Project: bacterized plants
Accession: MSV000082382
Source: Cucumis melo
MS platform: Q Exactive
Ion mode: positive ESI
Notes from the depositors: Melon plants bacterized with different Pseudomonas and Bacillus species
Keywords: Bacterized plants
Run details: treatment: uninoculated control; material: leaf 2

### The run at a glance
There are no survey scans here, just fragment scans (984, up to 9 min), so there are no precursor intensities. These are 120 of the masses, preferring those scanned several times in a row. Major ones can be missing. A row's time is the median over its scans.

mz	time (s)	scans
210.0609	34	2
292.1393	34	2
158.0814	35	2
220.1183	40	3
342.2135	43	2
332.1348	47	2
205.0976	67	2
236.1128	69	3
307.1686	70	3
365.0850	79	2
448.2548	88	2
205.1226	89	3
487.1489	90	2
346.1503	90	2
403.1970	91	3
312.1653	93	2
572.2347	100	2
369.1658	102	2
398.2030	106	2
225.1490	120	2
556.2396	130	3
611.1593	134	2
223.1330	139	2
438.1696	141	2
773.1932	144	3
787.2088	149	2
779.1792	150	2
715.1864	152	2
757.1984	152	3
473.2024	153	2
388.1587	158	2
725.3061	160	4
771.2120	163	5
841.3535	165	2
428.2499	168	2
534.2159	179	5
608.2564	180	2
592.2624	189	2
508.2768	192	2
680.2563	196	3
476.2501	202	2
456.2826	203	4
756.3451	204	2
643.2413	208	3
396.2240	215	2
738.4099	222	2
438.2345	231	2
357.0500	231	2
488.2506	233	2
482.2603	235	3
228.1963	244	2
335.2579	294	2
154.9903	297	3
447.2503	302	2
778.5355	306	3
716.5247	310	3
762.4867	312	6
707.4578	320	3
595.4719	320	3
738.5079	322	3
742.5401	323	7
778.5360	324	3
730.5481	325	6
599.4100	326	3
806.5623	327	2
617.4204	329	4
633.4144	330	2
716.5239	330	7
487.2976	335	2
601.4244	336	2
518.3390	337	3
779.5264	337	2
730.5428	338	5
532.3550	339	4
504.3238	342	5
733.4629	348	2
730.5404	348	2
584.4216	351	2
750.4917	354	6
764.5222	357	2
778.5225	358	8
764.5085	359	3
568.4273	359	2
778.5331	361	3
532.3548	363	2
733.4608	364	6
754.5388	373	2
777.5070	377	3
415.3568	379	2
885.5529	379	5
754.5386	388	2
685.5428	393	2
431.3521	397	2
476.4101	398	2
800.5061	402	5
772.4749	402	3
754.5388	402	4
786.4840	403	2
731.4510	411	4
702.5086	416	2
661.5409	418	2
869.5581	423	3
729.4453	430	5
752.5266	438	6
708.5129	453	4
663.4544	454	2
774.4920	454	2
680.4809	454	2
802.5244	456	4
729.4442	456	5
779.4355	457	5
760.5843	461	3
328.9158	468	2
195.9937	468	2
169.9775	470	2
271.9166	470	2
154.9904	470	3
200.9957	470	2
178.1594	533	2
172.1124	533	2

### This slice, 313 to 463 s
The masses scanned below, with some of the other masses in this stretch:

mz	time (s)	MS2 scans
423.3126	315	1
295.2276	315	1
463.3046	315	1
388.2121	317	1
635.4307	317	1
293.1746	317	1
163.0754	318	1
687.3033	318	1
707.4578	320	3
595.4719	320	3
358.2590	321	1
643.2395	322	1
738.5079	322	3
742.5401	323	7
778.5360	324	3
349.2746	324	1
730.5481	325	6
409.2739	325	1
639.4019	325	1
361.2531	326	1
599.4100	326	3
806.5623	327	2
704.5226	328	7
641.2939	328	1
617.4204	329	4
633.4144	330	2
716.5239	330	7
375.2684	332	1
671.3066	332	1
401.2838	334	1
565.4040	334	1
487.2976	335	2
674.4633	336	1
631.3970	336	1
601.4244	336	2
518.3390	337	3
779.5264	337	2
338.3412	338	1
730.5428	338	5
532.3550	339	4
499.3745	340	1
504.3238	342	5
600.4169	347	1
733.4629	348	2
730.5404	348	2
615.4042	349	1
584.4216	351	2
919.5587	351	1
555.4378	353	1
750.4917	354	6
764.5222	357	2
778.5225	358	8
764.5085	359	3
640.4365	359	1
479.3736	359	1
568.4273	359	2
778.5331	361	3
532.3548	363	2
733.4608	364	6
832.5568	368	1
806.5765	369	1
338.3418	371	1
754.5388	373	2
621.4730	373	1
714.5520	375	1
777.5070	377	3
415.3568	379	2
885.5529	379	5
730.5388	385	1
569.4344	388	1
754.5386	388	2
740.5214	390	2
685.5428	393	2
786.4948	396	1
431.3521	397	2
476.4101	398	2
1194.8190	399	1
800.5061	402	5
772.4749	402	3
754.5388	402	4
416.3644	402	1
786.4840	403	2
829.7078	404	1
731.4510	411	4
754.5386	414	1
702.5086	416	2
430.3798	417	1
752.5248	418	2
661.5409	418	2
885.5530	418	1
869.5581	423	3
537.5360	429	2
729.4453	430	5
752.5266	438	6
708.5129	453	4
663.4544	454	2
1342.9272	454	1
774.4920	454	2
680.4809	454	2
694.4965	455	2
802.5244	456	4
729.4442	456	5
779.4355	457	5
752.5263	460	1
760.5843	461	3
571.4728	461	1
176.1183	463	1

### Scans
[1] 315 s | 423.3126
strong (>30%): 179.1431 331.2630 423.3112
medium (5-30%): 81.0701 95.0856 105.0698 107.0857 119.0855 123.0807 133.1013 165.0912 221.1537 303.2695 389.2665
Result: Tentative composition C25H43O5+. A better scan would help confirm this.
Fragment ions:
- 81.0701: C6H9+
- 95.0856: C7H11+
- 105.0698: C8H9+
- 107.0857: C8H11+
- 119.0855: C9H11+
- 123.0807: C8H11O+
- 133.1013: C10H13+
- 165.0912: C10H13O2+
- 179.1431: C12H19O+
- 221.1537: C14H21O2+
- 303.2695: C21H35O+ (loss of C4H8O4)
- 331.2630: C22H35O2+ (loss of C3H8O3)
- 423.3112: precursor
Ranked candidates for C25H42O5 [M+H]+:
- CCCCCc1oc(C=CCCCCCCCCC(=O)OCC(O)CO)c(C)c1C (in silico) (11%)
- something else (89%)

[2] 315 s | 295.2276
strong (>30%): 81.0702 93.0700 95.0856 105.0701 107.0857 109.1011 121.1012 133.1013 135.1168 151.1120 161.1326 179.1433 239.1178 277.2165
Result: C18H31O3+; most likely C18H30O3 as [M+H]+. No structure assigned.
Fragment ions:
- 81.0702: C6H9+
- 93.0700: C7H9+
- 95.0856: C7H11+
- 105.0701: C8H9+ (loss of C10H22O3)
- 107.0857: C8H11+ (loss of C10H20O3)
- 109.1011: C8H13+ (loss of C10H18O3)
- 121.1012: C9H13+ (loss of C9H18O3)
- 133.1013: C10H13+ (loss of C8H18O3)
- 135.1168: C10H15+ (loss of C8H16O3)
- 151.1120: C10H15O+ (loss of C8H16O2)
- 161.1326: C12H17+ (loss of C6H14O3)
- 179.1433: C12H19O+ (loss of C6H12O2)
- 277.2165: C18H29O2+ (loss of H2O)

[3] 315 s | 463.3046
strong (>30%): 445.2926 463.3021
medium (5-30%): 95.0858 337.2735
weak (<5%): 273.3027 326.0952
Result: Tentative composition C25H44NaO6+. A better scan would help confirm this.
Fragment ions:
- 95.0858: C7H11+
- 337.2735: C21H37O3+ (loss of C4H7NaO3)
- 445.2926: C25H42NaO5+ (loss of H2O)
- 463.3021: precursor

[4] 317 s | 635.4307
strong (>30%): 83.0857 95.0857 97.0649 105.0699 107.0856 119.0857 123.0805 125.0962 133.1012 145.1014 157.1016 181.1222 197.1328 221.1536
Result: Ranked ion formulas (unconfirmed): C40H59O6+, score 0.73; C33H64O9P+, score 0.09. The first would be C40H58O6 as [M+H]+. Under C40H59O6+: assigned product ions: 221.1536 C14H21O2+, 197.1328 C15H17+, 181.1222 C11H17O2+, 157.1016 C12H13+, 145.1014 C11H13+, 133.1012 C10H13+, 125.0962 C8H13O+, 123.0805 C8H11O+, 119.0857 C9H11+, 107.0856 C8H11+, 105.0699 C8H9+, 97.0649 C6H9O+, 95.0857 C7H11+, 83.0857 C6H11+. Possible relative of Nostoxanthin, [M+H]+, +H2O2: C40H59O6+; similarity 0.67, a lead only.

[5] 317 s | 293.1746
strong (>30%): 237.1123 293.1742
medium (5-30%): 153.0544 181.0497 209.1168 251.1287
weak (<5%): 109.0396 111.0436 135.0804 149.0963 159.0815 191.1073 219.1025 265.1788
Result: C17H25O4+; most likely C17H24O4 as [M+H]+. No structure assigned.
Fragment ions:
- 111.0436: C6H7O2+ (loss of C11H18O2)
- 149.0963: C10H13O+ (loss of C7H12O3)
- 153.0544: C8H9O3+ (loss of C9H16O)
- 181.0497: C9H9O4+ (loss of C8H16)
- 191.1073: C12H15O2+ (loss of C5H10O2)
- 209.1168: C12H17O3+ (loss of C5H8O)
- 219.1025: C13H15O3+ (loss of C4H10O)
- 237.1123: C13H17O4+ (loss of C4H8)
- 251.1287: C14H19O4+ (loss of C3H6)
- 293.1742: precursor

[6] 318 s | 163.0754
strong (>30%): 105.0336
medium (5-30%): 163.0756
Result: C10H11O2+; most likely C10H10O2 as [M+H]+. No structure assigned. A better scan would help confirm this.
Fragment ions:
- 105.0336: C7H5O+ (loss of C3H6O)
- 163.0756: precursor
Ranked candidates for C10H10O2 [M+H]+:
- Allyl benzoate, C=CCOC(=O)c1ccccc1 (33%)
- Benzoylacetone, CC(=O)CC(=O)c1ccccc1 (17%)
- 1-(7-methoxycyclohepta-1,3,4,6-tetraen-1-yl)ethanone, COC1=CC=C=CC=C1C(C)=O (13%)
- something else (37%)

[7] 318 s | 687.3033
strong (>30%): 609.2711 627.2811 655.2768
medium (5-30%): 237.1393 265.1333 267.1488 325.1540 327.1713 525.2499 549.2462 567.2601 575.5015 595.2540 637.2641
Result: C37H43N4O9+; most likely C37H42N4O9 as [M+H]+. No structure assigned.
Fragment ions:
- 237.1393: C16H17N2+
- 265.1333: C17H17N2O+
- 267.1488: C17H19N2O+
- 325.1540: C19H21N2O3+
- 327.1713: C19H23N2O3+
- 525.2499: C31H33N4O4+ (loss of C6H10O5)
- 595.2540: C34H35N4O6+ (loss of C3H8O3)
- 609.2711: C35H37N4O6+ (loss of C2H6O3)
- 627.2811: C35H39N4O7+ (loss of C2H4O2)
- 637.2641: C36H37N4O7+
- 655.2768: C36H39N4O8+ (loss of CH4O)

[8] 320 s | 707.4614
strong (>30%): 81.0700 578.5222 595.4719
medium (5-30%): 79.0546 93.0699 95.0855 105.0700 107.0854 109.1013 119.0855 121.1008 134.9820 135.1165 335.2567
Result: C38H69NaO8P+; most likely C38H69O8P as [M+Na]+. No structure assigned. A better scan would help confirm this.
Fragment ions:
- 79.0546: C6H7+
- 81.0700: C6H9+
- 93.0699: C7H9+
- 95.0855: C7H11+
- 105.0700: C8H9+
- 107.0854: C8H11+
- 109.1013: C8H13+
- 119.0855: C9H11+
- 121.1008: C9H13+
- 134.9820: CH5NaO4P+
- 135.1165: C10H15+
- 335.2567: C19H36NaO3+
Ranked candidates for C38H69O8P [M+Na]+:
- CCC=CCC=CCC=CCCCCCCCC(=O)OC(COC(=O)CCCCCCCCCCCCCCC)COP(=O)(O)OC (27%)
- CCC=CCC=CCC=CCCCCCCCCCC(=O)OC(COC(=O)CCCCCCCCCCCCC)COP(=O)(O)OC (3%)
- something else (70%)

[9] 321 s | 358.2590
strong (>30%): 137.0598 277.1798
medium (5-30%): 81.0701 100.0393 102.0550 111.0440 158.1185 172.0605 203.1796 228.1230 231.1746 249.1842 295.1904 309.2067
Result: Tentative composition C19H36NO5+.
Fragment ions:
- 81.0701: C6H9+
- 111.0440: C6H7O2+
- 137.0598: C8H9O2+
- 158.1185: C8H16NO2+
- 172.0605: C7H10NO4+ (loss of C12H26O)
- 228.1230: C11H18NO4+ (loss of C8H18O)
- 231.1746: C16H23O+
- 249.1842: C16H25O2+
- 277.1798: C17H25O3+
- 295.1904: C17H27O4+
- 309.2067: C18H29O4+

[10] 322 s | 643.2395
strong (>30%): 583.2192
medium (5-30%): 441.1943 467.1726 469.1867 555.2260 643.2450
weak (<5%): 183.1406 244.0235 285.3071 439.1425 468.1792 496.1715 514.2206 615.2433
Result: C34H35N4O9+; most likely C34H34N4O9 as [M+H]+. No structure assigned.
Fragment ions:
- 467.1726: C27H23N4O4+ (loss of C7H12O5)
- 583.2192: C32H31N4O7+ (loss of C2H4O2)
- 643.2450: precursor

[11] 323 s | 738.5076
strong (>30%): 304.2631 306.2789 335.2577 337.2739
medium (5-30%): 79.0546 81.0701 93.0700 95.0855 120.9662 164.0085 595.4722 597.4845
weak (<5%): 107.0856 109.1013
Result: C41H73NO8P+; most likely C41H72NO8P as [M+H]+. No structure assigned.
Fragment ions:
- 79.0546: C6H7+
- 81.0701: C6H9+
- 93.0700: C7H9+
- 95.0855: C7H11+
- 109.1013: C8H13+
- 304.2631: C20H34NO+
- 306.2789: C20H36NO+
- 335.2577: C21H35O3+
- 337.2739: C21H37O3+

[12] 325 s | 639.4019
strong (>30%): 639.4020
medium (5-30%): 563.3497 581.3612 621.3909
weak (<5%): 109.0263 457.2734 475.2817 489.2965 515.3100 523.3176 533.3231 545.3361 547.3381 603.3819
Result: C40H56NaO5+; most likely C40H56O5 as [M+Na]+. No structure assigned. Another ion of the same compound would help confirm this.
Fragment ions:
- 109.0263: C4H6NaO2+
- 475.2817: C29H40NaO4+ (loss of C11H16O)
- 489.2965: C30H42NaO4+ (loss of C10H14O)
- 523.3176: C34H44NaO3+ (loss of C6H12O2)
- 533.3231: C32H46NaO5+ (loss of C8H10)
- 547.3381: C33H48NaO5+ (loss of C7H8)
- 563.3497: C37H48NaO3+ (loss of C3H8O2)
- 621.3909: C40H54NaO4+ (loss of H2O)
- 639.4020: precursor

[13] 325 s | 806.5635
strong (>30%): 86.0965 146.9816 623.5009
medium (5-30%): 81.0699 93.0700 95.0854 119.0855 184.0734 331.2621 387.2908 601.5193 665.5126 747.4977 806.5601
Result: Fragments with one fitting formula: 119.0855 C9H11+, 95.0854 C7H11+, 93.0700 C7H9+, 86.0965 C5H12N+, 81.0699 C6H9+.

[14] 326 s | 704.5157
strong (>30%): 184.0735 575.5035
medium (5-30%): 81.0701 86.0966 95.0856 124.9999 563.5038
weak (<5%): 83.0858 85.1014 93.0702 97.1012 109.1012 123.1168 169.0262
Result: Ranked ion formulas (unconfirmed): C38H76NO6P2+, score 0.67. Under C38H76NO6P2+: assigned ions: 109.1012 C8H13+, 95.0856 C7H11+, 86.0966 C5H12N+, 81.0701 C6H9+.

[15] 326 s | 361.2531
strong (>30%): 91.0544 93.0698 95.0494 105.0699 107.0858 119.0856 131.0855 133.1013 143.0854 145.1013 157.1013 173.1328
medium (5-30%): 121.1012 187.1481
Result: Ranked ion formulas (unconfirmed): C26H33O+, score 0.88. Under C26H33O+: assigned product ions: 187.1481 C14H19+, 173.1328 C13H17+, 157.1013 C12H13+, 145.1013 C11H13+, 143.0854 C11H11+, 133.1013 C10H13+, 131.0855 C10H11+, 121.1012 C9H13+, 119.0856 C9H11+, 107.0858 C8H11+, 105.0699 C8H9+, 95.0494 C6H7O+, 93.0698 C7H9+, 91.0544 C7H7+. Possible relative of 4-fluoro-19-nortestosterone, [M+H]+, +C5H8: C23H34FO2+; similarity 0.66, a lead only.

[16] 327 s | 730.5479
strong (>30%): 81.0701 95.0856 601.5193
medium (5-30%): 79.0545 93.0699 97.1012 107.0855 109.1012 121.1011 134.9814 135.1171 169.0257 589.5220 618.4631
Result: Fragments with one fitting formula: 135.1171 C10H15+, 121.1011 C9H13+, 109.1012 C8H13+, 107.0855 C8H11+, 97.1012 C7H13+, 95.0856 C7H11+, 93.0699 C7H9+, 81.0701 C6H9+, 79.0545 C6H7+.

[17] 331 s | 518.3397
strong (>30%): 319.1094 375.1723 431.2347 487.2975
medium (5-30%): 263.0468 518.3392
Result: Losses from the precursor: CH5N to 487.2975. Ranked ion formulas (unconfirmed): C30H49NO4P+, score 0.39.

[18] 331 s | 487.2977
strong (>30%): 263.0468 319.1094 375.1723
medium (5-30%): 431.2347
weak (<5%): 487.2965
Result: Tentatively CC(C)(C)c1cc2c(c(C(C)(C)C)c1)OP(=O)(O)Oc1c(cc(C(C)(C)C)cc1C(C)(C)C)C2 (C29H43O4P, [M+H]+). Class: Organic phosphoric acids and derivatives.
Fragment ions:
- 263.0468: C13H12O4P+
- 319.1094: C17H20O4P+ (loss of C12H24)
- 375.1723: C21H28O4P+ (loss of C8H16)
- 431.2347: C25H36O4P+ (loss of C4H8)
- 487.2965: precursor
Ranked candidates for C29H43O4P [M+H]+:
- CC(C)(C)c1cc2c(c(C(C)(C)C)c1)OP(=O)(O)Oc1c(cc(C(C)(C)C)cc1C(C)(C)C)C2 (54%)
- CC(C)(C)c1ccc2c(C(C)(C)C)c1Cc1c(C(C)(C)C)ccc(c1C(C)(C)C)OP(=O)(O)O2 (4%)
- COP1(=O)Oc2c(cc(C(C)(C)C)cc2C(C)(C)C)-c2cc(C(C)(C)C)cc(C(C)(C)C)c2O1 (4%)
- CC(C)(C)c1cc2c(c(C(C)(C)C)c1)Cc1c(cc(C(C)(C)C)cc1C(C)(C)C)OP(=O)(O)O2 (4%)
- something else (34%)

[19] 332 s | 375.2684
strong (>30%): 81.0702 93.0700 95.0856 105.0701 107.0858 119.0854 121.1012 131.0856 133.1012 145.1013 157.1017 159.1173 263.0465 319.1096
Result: Tentative composition C27H35O+.
Fragment ions:
- 81.0702: C6H9+
- 93.0700: C7H9+
- 95.0856: C7H11+
- 105.0701: C8H9+
- 107.0858: C8H11+
- 119.0854: C9H11+
- 121.1012: C9H13+
- 131.0856: C10H11+
- 133.1012: C10H13+
- 145.1013: C11H13+
- 157.1017: C12H13+
- 159.1173: C12H15+
Ranked candidates:
- 3-hydroxy-10'-apo-alpha-carotenal, CC(C=CC=O)=CC=CC=C(C)C=CC=C(C)C=CC1C(C)=CC(O)CC1(C)C as [M+H-H2O]+ (13%)
- CC(C=CC=O)=CC=CC=C(C)C=CC=C(C)C=CC1C(C)=CC=CC1(C)C as [M+H]+ (in silico) (9%)
- something else (78%)

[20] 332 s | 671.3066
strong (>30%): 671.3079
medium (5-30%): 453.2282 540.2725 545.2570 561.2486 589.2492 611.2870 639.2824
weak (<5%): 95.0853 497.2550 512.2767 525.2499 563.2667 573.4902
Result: Tentative composition C37H43N4O8+.
Fragment ions:
- 95.0853: C7H11+
- 512.2767: C28H38N3O6+ (loss of C9H5NO2)
- 525.2499: C31H33N4O4+ (loss of C6H10O4)
- 611.2870: C35H39N4O6+ (loss of C2H4O2)
- 639.2824: C36H39N4O7+ (loss of CH4O)
- 671.3079: precursor

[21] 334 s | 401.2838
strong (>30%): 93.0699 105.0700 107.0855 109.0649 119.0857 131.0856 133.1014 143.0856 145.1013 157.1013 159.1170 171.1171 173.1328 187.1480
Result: Ranked ion formulas (unconfirmed): C29H37O+, score 0.85. Under C29H37O+: fragment formulas: 187.1480 C14H19+, 173.1328 C13H17+, 171.1171 C13H15+, 159.1170 C12H15+, 157.1013 C12H13+, 145.1013 C11H13+, 143.0856 C11H11+, 133.1014 C10H13+, 131.0856 C10H11+, 119.0857 C9H11+, 109.0649 C7H9O+, 107.0855 C8H11+, 105.0700 C8H9+, 93.0699 C7H9+.

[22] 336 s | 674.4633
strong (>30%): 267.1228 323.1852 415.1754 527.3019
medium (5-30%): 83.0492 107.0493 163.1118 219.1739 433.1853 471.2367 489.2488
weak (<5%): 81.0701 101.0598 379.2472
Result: [M+NH4]+ of C39H60O8, probably CC(C)(C)c1cc(CCC(=O)OCC(CO)(CO)COC(=O)CCc2cc(C(C)(C)C)c(O)c(C(C)(C)C)c2)cc(C(C)(C)C)c1O.
Fragment ions:
- 83.0492: C5H7O+
- 107.0493: C7H7O+ hydroxybenzyl
- 163.1118: C11H15O+
- 219.1739: C15H23O+
- 267.1228: C14H19O5+
- 323.1852: C18H27O5+
- 379.2472: C22H35O5+
- 433.1853: C23H29O8+
- 489.2488: C27H37O8+ (loss of C12H27N)
Ranked candidates for C39H60O8 [M+NH4]+:
- CC(C)(C)c1cc(CCC(=O)OCC(CO)(CO)COC(=O)CCc2cc(C(C)(C)C)c(O)c(C(C)(C)C)c2)cc(C(C)(C)C)c1O (77%)
- something else (23%)

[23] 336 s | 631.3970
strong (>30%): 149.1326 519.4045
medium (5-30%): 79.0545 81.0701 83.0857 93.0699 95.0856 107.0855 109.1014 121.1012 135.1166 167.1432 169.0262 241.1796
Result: Fragments with one fitting formula: 167.1432 C11H19O+, 149.1326 C11H17+, 135.1166 C10H15+, 121.1012 C9H13+, 109.1014 C8H13+, 107.0855 C8H11+, 95.0856 C7H11+, 93.0699 C7H9+, 83.0857 C6H11+, 81.0701 C6H9+, 79.0545 C6H7+. Ranked ion formulas (unconfirmed): C33H60O9P+, score 0.39; C35H55N2O8+, score 0.25.

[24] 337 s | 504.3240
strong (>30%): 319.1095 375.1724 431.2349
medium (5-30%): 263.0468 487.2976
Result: Tentatively CC(C)(C)c1cc2c(c(C(C)(C)C)c1)OP(=O)(O)Oc1c(cc(C(C)(C)C)cc1C(C)(C)C)C2 (C29H43O4P, [M+NH4]+).
Fragment ions:
- 263.0468: C13H12O4P+
- 319.1095: C17H20O4P+ (loss of C12H27N)
- 375.1724: C21H28O4P+ (loss of C8H19N)
- 431.2349: C25H36O4P+ (loss of C4H11N)
- 487.2976: C29H44O4P+ (loss of NH3)
Ranked candidates for C29H43O4P [M+NH4]+:
- CC(C)(C)c1cc2c(c(C(C)(C)C)c1)OP(=O)(O)Oc1c(cc(C(C)(C)C)cc1C(C)(C)C)C2 (63%)
- something else (37%)

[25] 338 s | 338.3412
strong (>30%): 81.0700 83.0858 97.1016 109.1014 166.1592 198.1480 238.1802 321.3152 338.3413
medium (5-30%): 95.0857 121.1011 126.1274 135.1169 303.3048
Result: Ion formula C22H44NO+; adduct and structure open. A better scan would help confirm this.
Fragment ions:
- 81.0700: C6H9+
- 83.0858: C6H11+
- 95.0857: C7H11+
- 97.1016: C7H13+
- 109.1014: C8H13+
- 121.1011: C9H13+
- 126.1274: C8H16N+
- 135.1169: C10H15+
- 166.1592: C11H20N+ (loss of C11H24O)
- 303.3048: C22H39+ (loss of H2O + NH3)
- 321.3152: C22H41O+ (loss of NH3)
- 338.3413: precursor

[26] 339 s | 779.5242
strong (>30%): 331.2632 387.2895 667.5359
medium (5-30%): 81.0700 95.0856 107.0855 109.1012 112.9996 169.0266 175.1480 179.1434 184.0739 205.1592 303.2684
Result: Fragments with one fitting formula: 109.1012 C8H13+, 107.0855 C8H11+, 95.0856 C7H11+, 81.0700 C6H9+.

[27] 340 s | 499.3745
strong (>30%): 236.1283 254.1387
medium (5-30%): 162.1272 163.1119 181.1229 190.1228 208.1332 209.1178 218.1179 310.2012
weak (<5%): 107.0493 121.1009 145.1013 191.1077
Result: Tentative composition C27H51N2O6+.
Fragment ions:
- 162.1272: C11H16N+
- 163.1119: C11H15O+
- 181.1229: C11H17O2+
- 190.1228: C12H16NO+
- 208.1332: C12H18NO2+
- 209.1178: C12H17O3+
- 218.1179: C13H16NO2+
- 236.1283: C13H18NO3+
- 254.1387: C13H20NO4+
- 310.2012: C17H28NO4+ (loss of C10H23NO2)

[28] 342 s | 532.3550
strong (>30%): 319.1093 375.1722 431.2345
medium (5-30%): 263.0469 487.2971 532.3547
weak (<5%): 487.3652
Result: Losses from the precursor: C2H7N to 487.2971. Ranked ion formulas (unconfirmed): C31H51NO4P+, score 0.34.

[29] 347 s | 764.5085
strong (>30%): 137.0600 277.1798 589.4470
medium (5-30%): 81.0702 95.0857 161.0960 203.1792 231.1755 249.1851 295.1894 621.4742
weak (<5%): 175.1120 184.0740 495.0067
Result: Fragments with one fitting formula: 95.0857 C7H11+, 81.0702 C6H9+.

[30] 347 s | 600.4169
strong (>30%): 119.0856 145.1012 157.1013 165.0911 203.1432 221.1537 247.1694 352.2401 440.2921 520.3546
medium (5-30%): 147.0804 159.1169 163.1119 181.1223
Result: Fragments with one fitting formula: 163.1119 C11H15O+, 159.1169 C12H15+, 157.1013 C12H13+, 145.1012 C11H13+, 119.0856 C9H11+. Ranked ion formulas (unconfirmed): C36H59NO4P+, score 0.09.

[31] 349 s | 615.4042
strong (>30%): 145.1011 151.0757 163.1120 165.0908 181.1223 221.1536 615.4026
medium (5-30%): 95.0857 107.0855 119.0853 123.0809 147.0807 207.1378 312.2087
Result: Ranked ion formulas (unconfirmed): C40H55O5+, score 0.56. The first would be C40H54O5 as [M+H]+. Under C40H55O5+: assigned ions: 221.1536 C14H21O2+, 207.1378 C13H19O2+, 181.1223 C11H17O2+, 165.0908 C10H13O2+, 163.1120 C11H15O+, 151.0757 C9H11O2+, 147.0807 C10H11O+, 145.1011 C11H13+, 123.0809 C8H11O+, 119.0853 C9H11+, 107.0855 C8H11+, 95.0857 C7H11+.

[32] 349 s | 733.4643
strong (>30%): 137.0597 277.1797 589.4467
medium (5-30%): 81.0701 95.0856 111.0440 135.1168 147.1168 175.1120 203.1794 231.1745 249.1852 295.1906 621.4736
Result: Fragments with one fitting formula: 147.1168 C11H15+, 135.1168 C10H15+, 111.0440 C6H7O2+, 95.0856 C7H11+, 81.0701 C6H9+. Ranked ion formulas (unconfirmed): C40H65N2O10+, score 0.27.

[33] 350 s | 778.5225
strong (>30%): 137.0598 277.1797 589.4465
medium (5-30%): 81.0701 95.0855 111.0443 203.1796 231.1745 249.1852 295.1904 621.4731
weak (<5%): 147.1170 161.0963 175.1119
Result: Fragments with one fitting formula: 111.0443 C6H7O2+, 95.0855 C7H11+, 81.0701 C6H9+.

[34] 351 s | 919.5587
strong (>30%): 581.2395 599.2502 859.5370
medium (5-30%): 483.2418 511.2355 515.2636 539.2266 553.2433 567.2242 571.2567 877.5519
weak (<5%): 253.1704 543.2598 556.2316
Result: Tentative composition C55H75N4O8+.
Fragment ions:
- 483.2418: C34H31N2O+
- 511.2355: C30H31N4O4+
- 553.2433: C32H33N4O5+
- 567.2242: C32H31N4O6+
- 571.2567: C32H35N4O6+
- 581.2395: C33H33N4O6+
- 599.2502: C33H35N4O7+
- 859.5370: C53H71N4O6+ (loss of C2H4O2)

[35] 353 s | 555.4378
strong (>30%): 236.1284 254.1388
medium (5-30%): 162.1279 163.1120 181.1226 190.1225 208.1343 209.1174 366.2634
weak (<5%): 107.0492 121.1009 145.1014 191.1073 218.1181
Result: Tentative composition C31H59N2O6+.
Fragment ions:
- 162.1279: C11H16N+
- 163.1120: C11H15O+
- 181.1226: C11H17O2+
- 190.1225: C12H16NO+
- 208.1343: C12H18NO2+
- 209.1174: C12H17O3+
- 236.1284: C13H18NO3+
- 254.1388: C13H20NO4+
- 366.2634: C21H36NO4+ (loss of C10H23NO2)

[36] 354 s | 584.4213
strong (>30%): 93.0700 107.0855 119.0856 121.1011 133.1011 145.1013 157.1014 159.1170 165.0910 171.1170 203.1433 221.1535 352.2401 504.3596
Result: Fragments with one fitting formula: 171.1170 C13H15+, 159.1170 C12H15+, 157.1014 C12H13+, 145.1013 C11H13+, 133.1011 C10H13+, 121.1011 C9H13+, 119.0856 C9H11+, 107.0855 C8H11+, 93.0700 C7H9+. Ranked ion formulas (unconfirmed): C38H54N3O2+, score 0.23.

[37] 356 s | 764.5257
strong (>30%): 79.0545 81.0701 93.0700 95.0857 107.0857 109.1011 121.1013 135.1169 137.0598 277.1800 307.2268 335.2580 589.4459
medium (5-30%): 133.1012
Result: Fragments with one fitting formula: 135.1169 C10H15+, 133.1012 C10H13+, 121.1013 C9H13+, 109.1011 C8H13+, 107.0857 C8H11+, 95.0857 C7H11+, 93.0700 C7H9+, 81.0701 C6H9+, 79.0545 C6H7+.

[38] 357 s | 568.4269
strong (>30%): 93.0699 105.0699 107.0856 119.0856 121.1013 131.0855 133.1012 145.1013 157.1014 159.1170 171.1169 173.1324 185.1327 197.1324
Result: Fragments with one fitting formula: 173.1324 C13H17+, 171.1169 C13H15+, 159.1170 C12H15+, 157.1014 C12H13+, 145.1013 C11H13+, 133.1012 C10H13+, 131.0855 C10H11+, 121.1013 C9H13+, 119.0856 C9H11+, 107.0856 C8H11+, 105.0699 C8H9+, 93.0699 C7H9+. Ranked ion formulas (unconfirmed): C38H54N3O+, score 0.34.

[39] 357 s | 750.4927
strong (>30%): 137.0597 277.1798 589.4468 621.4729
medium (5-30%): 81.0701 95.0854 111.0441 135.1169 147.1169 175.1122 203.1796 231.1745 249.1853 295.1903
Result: Fragments with one fitting formula: 147.1169 C11H15+, 135.1169 C10H15+, 111.0441 C6H7O2+, 95.0854 C7H11+, 81.0701 C6H9+. Ranked ion formulas (unconfirmed): C38H73NO11P+, score 0.45.

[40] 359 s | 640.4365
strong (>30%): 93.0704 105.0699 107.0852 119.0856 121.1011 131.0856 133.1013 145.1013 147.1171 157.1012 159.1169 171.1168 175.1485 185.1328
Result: Tentative composition C42H58NO4+.
Fragment ions:
- 93.0704: C7H9+
- 105.0699: C8H9+
- 107.0852: C8H11+
- 119.0856: C9H11+
- 121.1011: C9H13+
- 131.0856: C10H11+
- 133.1013: C10H13+
- 145.1013: C11H13+
- 147.1171: C11H15+
- 157.1012: C12H13+
- 159.1169: C12H15+
- 171.1168: C13H15+
- 175.1485: C13H19+
- 185.1328: C14H17+

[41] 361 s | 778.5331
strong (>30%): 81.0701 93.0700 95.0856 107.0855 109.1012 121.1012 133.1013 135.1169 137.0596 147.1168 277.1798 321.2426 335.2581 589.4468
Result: Tentative composition C42H78NNaO8P+. Another ion of the same compound would help confirm this.
Fragment ions:
- 81.0701: C6H9+
- 93.0700: C7H9+
- 95.0856: C7H11+
- 107.0855: C8H11+
- 109.1012: C8H13+
- 121.1012: C9H13+
- 133.1013: C10H13+
- 135.1169: C10H15+
- 137.0596: C8H9O2+
- 147.1168: C11H15+
- 277.1798: C17H25O3+
- 321.2426: C20H33O3+
- 335.2581: C21H35O3+

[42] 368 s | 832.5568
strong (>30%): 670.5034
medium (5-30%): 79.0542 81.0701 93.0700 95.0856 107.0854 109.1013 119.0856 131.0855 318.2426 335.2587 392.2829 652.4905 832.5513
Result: Losses from the precursor: C6H10O5 to 670.5034. Fragments with one fitting formula: 131.0855 C10H11+, 119.0856 C9H11+, 109.1013 C8H13+, 107.0854 C8H11+, 95.0856 C7H11+, 93.0700 C7H9+, 81.0701 C6H9+, 79.0542 C6H7+.

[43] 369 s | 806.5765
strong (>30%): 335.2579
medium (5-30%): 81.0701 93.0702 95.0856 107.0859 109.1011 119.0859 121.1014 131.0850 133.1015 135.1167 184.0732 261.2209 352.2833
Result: Fragments with one fitting formula: 135.1167 C10H15+, 133.1015 C10H13+, 131.0850 C10H11+, 121.1014 C9H13+, 119.0859 C9H11+, 109.1011 C8H13+, 107.0859 C8H11+, 95.0856 C7H11+, 93.0702 C7H9+, 81.0701 C6H9+.

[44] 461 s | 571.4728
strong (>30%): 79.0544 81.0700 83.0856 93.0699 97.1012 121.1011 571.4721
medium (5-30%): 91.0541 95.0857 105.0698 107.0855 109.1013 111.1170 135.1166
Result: Ion formula C37H63O4+; adduct and structure open.
Fragment ions:
- 79.0544: C6H7+
- 81.0700: C6H9+
- 83.0856: C6H11+
- 91.0541: C7H7+
- 93.0699: C7H9+
- 95.0857: C7H11+
- 97.1012: C7H13+
- 105.0698: C8H9+
- 107.0855: C8H11+
- 109.1013: C8H13+
- 111.1170: C8H15+
- 121.1011: C9H13+
- 135.1166: C10H15+
- 571.4721: precursor

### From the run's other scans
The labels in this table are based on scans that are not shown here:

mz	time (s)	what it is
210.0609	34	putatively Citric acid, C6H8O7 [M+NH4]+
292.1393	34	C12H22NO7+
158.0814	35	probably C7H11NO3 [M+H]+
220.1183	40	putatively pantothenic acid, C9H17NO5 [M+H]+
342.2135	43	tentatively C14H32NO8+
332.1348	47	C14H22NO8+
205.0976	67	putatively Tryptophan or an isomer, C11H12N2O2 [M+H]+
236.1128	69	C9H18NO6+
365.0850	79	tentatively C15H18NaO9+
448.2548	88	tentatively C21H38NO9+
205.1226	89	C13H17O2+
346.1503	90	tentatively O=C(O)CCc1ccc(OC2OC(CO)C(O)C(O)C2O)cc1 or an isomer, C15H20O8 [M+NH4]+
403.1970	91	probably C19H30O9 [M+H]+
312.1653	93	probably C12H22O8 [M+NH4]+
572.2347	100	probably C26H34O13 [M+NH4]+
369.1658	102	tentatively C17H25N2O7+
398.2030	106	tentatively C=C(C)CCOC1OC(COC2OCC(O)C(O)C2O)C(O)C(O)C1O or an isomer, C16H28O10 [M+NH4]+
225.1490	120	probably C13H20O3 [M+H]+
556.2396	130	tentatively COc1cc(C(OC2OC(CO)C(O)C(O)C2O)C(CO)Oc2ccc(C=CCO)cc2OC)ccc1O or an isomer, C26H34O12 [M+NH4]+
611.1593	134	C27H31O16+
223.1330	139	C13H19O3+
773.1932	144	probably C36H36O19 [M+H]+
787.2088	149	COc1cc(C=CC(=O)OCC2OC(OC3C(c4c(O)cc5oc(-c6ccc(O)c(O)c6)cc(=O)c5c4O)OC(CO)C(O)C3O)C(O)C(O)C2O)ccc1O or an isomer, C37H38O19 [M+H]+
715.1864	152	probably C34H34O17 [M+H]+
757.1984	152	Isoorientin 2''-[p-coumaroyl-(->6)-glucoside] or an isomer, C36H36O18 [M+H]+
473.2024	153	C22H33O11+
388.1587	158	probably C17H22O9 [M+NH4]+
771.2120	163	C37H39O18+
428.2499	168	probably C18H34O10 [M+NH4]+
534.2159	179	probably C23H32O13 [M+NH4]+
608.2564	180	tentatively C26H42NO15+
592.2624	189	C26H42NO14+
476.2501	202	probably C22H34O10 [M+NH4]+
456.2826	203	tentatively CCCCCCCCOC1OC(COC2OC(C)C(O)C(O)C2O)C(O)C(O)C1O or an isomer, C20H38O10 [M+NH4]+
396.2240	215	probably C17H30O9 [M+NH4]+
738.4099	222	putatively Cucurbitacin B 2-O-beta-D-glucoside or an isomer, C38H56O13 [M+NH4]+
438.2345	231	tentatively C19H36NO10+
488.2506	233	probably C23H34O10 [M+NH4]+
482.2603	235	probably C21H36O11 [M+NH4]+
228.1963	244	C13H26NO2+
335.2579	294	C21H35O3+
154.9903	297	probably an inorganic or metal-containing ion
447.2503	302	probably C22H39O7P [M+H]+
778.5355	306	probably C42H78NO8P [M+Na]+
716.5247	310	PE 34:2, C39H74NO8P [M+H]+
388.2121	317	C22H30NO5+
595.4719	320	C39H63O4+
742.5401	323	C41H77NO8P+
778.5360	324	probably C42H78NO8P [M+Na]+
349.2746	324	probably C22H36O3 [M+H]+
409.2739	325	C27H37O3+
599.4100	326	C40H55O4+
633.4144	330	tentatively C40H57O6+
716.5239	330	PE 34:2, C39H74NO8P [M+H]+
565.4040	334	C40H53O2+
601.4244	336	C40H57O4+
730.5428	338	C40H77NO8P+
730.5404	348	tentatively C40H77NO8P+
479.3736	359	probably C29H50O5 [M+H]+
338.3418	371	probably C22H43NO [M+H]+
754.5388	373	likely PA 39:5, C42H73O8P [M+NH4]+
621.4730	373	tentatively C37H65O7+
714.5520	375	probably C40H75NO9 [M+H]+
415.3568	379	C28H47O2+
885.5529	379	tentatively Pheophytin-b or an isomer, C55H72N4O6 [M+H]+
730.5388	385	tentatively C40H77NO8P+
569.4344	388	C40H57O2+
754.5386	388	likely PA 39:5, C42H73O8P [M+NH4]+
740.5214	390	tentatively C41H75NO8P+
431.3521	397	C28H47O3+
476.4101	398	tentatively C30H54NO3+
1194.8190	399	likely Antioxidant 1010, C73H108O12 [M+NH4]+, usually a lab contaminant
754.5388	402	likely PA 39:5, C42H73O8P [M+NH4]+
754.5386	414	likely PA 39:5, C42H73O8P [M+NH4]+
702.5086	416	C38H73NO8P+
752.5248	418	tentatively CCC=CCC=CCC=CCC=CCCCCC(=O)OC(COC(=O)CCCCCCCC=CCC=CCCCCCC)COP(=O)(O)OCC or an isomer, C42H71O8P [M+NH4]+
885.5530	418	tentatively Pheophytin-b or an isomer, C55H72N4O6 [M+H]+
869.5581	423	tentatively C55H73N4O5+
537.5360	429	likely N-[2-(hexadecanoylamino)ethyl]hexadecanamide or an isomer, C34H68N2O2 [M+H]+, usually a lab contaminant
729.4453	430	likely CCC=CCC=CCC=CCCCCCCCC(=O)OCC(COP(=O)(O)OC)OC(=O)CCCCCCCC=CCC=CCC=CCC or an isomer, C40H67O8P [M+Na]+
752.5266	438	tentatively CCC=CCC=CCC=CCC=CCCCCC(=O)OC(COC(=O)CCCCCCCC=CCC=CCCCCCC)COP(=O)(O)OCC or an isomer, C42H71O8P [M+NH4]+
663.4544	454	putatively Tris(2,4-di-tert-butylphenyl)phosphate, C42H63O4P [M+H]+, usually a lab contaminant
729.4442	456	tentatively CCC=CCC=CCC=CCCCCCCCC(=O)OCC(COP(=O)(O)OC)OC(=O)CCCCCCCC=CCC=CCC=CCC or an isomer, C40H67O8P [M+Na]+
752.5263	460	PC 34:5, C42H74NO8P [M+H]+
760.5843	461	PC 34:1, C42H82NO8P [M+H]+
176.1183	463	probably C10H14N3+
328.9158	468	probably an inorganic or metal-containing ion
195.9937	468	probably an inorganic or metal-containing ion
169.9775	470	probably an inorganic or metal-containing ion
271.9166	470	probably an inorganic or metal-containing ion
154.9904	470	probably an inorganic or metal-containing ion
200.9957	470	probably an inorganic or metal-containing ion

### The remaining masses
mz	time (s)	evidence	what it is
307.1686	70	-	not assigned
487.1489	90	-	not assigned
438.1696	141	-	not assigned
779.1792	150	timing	probably [M+Na]+ of the molecule that gives 757.1984 (C36H36O18)
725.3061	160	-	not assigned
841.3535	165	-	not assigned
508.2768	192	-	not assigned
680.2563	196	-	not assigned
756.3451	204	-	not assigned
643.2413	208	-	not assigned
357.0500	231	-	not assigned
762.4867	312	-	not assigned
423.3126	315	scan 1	tentatively C25H43O5+
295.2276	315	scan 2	probably C18H30O3 [M+H]+
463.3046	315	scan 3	tentatively C25H44NaO6+
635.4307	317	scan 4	not assigned
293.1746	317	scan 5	probably C17H24O4 [M+H]+
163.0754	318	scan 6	probably C10H10O2 [M+H]+
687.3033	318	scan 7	probably C37H42N4O9 [M+H]+
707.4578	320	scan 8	probably C38H69O8P [M+Na]+
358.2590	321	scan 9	tentatively C19H36NO5+
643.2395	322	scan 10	probably C34H34N4O9 [M+H]+
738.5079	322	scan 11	probably C41H72NO8P [M+H]+
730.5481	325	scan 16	not assigned
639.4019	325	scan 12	probably C40H56O5 [M+Na]+
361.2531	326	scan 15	not assigned
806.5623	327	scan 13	not assigned
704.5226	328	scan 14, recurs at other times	not assigned (perhaps background, or a peak's tail)
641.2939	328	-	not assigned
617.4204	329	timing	probably [M+H]+ of the molecule that gives 639.4019 (C40H56O5)
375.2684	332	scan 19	tentatively C27H35O+
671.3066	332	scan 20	tentatively C37H43N4O8+
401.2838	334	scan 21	not assigned
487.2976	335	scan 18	tentatively CC(C)(C)c1cc2c(c(C(C)(C)C)c1)OP(=O)(O)Oc1c(cc(C(C)(C)C)cc1C(C)(C)C)C2, C29H43O4P [M+H]+, usually a lab contaminant
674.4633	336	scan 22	likely CC(C)(C)c1cc(CCC(=O)OCC(CO)(CO)COC(=O)CCc2cc(C(C)(C)C)c(O)c(C(C)(C)C)c2)cc(C(C)(C)C)c1O, C39H60O8 [M+NH4]+, usually a lab contaminant
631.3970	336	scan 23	not assigned
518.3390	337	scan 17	not assigned
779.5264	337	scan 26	not assigned
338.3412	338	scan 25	probably C22H44NO+
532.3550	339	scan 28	not assigned
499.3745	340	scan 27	tentatively C27H51N2O6+
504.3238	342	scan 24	tentatively CC(C)(C)c1cc2c(c(C(C)(C)C)c1)OP(=O)(O)Oc1c(cc(C(C)(C)C)cc1C(C)(C)C)C2, C29H43O4P [M+NH4]+, usually a lab contaminant
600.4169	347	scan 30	not assigned
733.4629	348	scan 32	not assigned
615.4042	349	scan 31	not assigned
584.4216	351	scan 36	not assigned
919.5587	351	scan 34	tentatively C55H75N4O8+
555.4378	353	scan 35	tentatively C31H59N2O6+
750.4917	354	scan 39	not assigned
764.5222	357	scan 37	not assigned
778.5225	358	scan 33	not assigned
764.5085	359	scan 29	not assigned
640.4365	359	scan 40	tentatively C42H58NO4+
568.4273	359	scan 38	not assigned
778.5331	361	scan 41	tentatively C42H78NNaO8P+
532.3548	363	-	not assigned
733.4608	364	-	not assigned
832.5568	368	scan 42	not assigned
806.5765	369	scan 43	not assigned
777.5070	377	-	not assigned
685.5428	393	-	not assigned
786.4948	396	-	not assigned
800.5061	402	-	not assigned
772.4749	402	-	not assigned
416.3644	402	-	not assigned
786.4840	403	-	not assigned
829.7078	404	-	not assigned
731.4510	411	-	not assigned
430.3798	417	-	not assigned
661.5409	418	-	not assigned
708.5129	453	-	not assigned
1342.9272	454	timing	probably [2M+NH4]+ of the molecule that gives 663.4544 (putatively Tris(2,4-di-tert-butylphenyl)phosphate), usually a lab contaminant
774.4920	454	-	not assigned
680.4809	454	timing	probably [M+NH4]+ of the molecule that gives 663.4544 (putatively Tris(2,4-di-tert-butylphenyl)phosphate), usually a lab contaminant
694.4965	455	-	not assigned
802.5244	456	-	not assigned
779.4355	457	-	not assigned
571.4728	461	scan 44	C37H63O4+
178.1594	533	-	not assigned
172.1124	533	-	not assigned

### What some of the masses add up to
- At 152 s, 2 masses probably come from one molecule, Isoorientin 2''-[p-coumaroyl-(->6)-glucoside] or an isomer (C36H36O18): 757.1984 [M+H]+ and 779.1792 [M+Na]+.
- At 325 s, 2 masses probably come from one molecule, C40H56O5: 639.4019 [M+Na]+ and 617.4204 [M+H]+.
- At 454 s, 3 masses probably come from one molecule, putatively Tris(2,4-di-tert-butylphenyl)phosphate (C42H63O4P), usually a lab contaminant: 663.4544 [M+H]+, 680.4809 [M+NH4]+ and 1342.9272 [2M+NH4]+.